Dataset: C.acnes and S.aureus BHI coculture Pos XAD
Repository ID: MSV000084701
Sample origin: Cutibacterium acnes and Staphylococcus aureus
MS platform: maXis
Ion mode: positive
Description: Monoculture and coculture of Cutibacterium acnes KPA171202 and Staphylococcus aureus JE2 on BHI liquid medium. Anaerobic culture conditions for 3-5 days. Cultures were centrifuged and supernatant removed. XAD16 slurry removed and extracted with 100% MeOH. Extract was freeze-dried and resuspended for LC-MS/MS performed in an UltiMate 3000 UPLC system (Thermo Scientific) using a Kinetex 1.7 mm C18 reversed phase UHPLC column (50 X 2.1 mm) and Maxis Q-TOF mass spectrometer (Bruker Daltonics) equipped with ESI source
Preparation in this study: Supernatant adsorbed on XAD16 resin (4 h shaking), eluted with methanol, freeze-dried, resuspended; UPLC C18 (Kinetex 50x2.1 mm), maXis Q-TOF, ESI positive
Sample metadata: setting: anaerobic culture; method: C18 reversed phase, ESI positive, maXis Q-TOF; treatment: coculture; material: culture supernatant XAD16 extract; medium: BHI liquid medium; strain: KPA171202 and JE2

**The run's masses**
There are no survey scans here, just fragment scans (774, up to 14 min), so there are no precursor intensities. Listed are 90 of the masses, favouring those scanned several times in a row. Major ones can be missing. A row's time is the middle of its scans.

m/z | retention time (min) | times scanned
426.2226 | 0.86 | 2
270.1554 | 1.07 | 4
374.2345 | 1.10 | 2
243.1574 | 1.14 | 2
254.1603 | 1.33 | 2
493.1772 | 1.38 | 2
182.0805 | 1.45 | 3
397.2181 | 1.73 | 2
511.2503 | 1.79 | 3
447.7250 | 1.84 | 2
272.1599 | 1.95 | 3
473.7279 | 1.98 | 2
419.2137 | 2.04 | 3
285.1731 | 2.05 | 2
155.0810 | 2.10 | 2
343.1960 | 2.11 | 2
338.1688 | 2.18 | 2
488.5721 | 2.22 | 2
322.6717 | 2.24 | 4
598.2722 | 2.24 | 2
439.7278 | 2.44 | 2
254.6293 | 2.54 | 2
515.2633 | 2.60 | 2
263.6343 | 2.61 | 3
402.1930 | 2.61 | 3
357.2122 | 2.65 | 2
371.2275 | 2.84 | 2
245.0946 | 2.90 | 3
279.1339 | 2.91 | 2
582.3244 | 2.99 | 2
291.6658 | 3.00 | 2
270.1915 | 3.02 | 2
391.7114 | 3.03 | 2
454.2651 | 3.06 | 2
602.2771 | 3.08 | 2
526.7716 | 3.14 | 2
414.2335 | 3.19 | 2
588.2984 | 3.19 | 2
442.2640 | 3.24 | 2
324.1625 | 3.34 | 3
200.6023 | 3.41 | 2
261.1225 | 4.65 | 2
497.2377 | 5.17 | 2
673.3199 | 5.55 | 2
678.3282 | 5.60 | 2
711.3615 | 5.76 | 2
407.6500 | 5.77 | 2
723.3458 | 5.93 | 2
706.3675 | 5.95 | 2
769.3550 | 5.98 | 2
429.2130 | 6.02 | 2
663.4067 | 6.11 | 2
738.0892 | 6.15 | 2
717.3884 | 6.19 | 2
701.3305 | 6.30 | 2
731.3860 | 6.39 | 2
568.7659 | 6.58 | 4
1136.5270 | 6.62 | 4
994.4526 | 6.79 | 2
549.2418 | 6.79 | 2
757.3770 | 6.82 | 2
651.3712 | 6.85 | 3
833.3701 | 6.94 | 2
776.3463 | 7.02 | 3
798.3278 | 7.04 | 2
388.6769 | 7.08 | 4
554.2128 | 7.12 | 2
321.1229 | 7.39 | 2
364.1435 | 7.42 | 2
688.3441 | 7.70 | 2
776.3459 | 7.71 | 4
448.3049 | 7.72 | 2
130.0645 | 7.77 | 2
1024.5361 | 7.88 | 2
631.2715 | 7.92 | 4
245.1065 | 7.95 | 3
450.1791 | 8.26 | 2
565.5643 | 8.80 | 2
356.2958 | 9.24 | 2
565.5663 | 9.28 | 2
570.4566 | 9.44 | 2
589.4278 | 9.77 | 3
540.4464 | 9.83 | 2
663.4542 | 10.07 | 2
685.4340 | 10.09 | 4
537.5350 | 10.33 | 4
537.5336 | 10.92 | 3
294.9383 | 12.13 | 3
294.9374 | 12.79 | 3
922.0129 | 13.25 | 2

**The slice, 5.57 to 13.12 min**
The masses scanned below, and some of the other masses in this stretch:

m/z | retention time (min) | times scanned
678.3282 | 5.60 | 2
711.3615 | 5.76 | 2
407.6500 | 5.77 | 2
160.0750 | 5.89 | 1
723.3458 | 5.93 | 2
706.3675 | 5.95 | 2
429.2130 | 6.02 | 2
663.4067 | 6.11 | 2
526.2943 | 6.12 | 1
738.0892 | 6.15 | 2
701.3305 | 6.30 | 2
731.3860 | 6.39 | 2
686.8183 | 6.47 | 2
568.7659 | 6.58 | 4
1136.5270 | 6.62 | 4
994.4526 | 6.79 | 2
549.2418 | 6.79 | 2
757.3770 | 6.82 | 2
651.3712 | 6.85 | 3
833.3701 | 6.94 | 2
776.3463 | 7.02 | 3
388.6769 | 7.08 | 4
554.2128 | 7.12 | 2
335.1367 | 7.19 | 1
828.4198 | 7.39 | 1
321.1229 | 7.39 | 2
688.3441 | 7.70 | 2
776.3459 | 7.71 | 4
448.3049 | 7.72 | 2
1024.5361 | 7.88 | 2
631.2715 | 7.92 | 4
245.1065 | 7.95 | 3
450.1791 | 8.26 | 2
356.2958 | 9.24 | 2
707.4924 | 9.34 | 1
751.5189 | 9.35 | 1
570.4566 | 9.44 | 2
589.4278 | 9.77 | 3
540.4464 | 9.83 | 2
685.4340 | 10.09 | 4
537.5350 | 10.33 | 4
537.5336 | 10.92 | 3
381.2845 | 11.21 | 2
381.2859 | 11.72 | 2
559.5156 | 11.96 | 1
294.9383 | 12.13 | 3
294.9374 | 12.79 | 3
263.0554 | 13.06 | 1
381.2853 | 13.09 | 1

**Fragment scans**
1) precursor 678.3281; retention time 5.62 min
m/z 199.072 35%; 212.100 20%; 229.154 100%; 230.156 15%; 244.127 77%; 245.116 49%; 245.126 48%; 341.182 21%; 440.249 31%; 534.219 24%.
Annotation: No formula scored well. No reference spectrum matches.

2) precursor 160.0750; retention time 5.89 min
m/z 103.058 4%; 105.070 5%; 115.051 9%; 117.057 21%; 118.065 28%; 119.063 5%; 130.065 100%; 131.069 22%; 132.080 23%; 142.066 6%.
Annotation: Neutral losses: CO to 132.080, CH2O to 130.065, C2H2O to 118.065. Likely Indole-3-acetaldehyde, O=CCc1c[nH]c2ccccc12 or a close isomer (C10H9NO, [M+H]+). Class: Indoles and derivatives.
Ranked candidates for C10H9NO [M+H]+:
Indole-3-acetaldehyde, O=CCc1c[nH]c2ccccc12 (37%)
none of these (63%)

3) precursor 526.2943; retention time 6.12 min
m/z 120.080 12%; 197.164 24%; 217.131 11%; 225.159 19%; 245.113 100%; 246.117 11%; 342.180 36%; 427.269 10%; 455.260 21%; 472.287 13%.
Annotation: Small ions: 120.080 C8H10N+. No formula scored well. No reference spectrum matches.

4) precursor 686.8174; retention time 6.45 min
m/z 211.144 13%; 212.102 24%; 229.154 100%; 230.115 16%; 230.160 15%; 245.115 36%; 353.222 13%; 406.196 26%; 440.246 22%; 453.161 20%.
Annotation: No formula scored well. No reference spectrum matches.

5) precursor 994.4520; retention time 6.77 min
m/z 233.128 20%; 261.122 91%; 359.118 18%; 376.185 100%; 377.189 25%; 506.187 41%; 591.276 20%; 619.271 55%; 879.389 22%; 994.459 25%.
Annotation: Peaks explained: 261.122 C14H17N2O3+, 233.128 C13H17N2O2+. Ion formula probably C47H64N9O15+.

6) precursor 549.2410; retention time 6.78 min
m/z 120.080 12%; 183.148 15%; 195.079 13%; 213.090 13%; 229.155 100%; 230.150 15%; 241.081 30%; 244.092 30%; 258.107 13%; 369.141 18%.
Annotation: Small ions: 120.080 C8H10N+. No formula scored well. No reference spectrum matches.

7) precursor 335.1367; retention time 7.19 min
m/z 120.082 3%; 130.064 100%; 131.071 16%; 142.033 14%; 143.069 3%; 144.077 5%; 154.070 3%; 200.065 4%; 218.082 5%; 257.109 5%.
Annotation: Small ions: 131.071 C6H11O3+, 130.064 C9H8N+. No formula scored well. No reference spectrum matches.

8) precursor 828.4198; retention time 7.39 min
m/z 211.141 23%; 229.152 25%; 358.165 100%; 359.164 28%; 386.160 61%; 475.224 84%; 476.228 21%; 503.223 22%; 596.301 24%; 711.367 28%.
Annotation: No formula scored well. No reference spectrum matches.

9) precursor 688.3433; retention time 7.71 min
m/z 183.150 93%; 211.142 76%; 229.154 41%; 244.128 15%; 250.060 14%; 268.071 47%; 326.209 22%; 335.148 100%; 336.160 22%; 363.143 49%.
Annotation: No formula scored well. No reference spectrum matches.

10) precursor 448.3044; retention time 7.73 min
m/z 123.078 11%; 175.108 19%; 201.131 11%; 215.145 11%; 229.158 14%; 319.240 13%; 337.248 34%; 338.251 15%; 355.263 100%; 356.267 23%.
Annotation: The ion is C26H42NO5+. Class: Steroids and steroid derivatives. This scan alone may not settle the call.

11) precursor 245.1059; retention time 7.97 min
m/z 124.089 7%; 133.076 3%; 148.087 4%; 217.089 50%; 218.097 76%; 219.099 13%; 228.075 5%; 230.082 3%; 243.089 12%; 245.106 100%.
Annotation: The ion is C17H13N2+. This scan alone may not settle the call.

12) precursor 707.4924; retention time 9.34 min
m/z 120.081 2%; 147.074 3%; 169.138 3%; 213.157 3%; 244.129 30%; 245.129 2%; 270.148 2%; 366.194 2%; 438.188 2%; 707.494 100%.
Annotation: Ion formula probably C35H72NaO12+. This ion alone may not settle the call.

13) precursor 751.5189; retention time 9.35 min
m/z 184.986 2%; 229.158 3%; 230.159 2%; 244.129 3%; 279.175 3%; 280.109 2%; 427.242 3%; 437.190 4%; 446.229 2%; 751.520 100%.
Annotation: Ion formula probably C37H76NaO13+. This ion alone may not settle the call.

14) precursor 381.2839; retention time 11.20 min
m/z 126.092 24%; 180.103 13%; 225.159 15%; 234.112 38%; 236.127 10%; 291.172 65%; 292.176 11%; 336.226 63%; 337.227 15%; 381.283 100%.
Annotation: Neutral losses: C2H7N to 336.226. C20H37N4O3+; most likely C20H36N4O3 as [M+H]+. No structure assigned.

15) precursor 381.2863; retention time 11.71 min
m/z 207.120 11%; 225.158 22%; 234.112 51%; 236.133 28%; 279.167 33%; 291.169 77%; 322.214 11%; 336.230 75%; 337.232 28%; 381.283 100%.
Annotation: Neutral losses: C2H7N to 336.230, C3H9N to 322.214. No formula scored well. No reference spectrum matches.

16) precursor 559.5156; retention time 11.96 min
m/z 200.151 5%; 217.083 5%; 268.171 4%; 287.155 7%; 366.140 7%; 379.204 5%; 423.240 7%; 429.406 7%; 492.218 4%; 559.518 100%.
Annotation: Ion formula probably C34H68N2NaO2+. This ion alone may not settle the call.

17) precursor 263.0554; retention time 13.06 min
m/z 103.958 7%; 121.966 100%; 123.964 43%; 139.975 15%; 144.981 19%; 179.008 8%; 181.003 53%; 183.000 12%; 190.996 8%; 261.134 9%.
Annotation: Reads as inorganic or metal-containing ion.

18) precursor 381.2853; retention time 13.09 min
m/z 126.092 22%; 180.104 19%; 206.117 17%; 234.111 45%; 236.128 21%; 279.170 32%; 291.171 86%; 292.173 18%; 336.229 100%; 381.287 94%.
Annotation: Fragments: 279.170 C15H23N2O3+, 236.128 C13H18NO3+, 126.092 C7H12NO+. C20H37N4O3+; most likely C20H36N4O3 as [M+H]+. No structure assigned.

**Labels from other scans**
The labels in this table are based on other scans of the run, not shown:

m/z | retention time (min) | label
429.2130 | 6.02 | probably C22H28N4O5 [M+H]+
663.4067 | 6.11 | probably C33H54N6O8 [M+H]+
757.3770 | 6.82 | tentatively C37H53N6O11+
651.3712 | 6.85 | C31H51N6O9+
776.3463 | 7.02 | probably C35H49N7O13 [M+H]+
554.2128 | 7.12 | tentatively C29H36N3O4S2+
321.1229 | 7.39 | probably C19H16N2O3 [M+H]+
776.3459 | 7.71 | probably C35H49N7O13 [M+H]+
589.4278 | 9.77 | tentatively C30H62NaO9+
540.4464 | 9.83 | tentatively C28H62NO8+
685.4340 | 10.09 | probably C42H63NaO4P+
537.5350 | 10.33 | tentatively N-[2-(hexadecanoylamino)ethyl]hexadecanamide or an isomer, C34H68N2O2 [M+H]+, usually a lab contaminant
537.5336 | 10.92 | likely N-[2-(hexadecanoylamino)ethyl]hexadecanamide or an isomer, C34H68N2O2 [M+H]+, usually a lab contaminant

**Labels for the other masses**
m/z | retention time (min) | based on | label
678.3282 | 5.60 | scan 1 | unknown
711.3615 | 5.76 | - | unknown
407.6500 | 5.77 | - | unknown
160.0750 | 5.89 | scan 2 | likely Indole-3-acetaldehyde or an isomer, C10H9NO [M+H]+
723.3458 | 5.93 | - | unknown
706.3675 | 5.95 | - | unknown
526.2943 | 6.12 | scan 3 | unknown
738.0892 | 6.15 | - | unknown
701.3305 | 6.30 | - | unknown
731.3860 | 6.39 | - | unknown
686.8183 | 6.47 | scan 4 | unknown
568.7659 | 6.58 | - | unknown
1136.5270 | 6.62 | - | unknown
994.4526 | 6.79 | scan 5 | tentatively C47H64N9O15+
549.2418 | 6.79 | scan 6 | unknown
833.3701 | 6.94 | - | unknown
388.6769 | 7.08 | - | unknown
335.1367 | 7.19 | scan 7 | unknown
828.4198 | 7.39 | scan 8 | unknown
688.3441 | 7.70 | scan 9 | unknown
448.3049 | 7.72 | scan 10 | probably C26H42NO5+
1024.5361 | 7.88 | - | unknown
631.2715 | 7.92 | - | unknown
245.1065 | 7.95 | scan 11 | probably C17H13N2+
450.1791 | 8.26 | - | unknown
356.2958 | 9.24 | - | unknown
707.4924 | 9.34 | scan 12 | tentatively C35H72NaO12+
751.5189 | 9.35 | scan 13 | tentatively C37H76NaO13+
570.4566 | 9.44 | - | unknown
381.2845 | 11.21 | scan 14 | probably C20H36N4O3 [M+H]+
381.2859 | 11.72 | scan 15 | unknown
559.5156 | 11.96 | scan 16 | tentatively C34H68N2NaO2+
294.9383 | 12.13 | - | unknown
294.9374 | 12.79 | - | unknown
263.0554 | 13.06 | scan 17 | probably an inorganic or metal-containing ion
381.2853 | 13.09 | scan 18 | probably C20H36N4O3 [M+H]+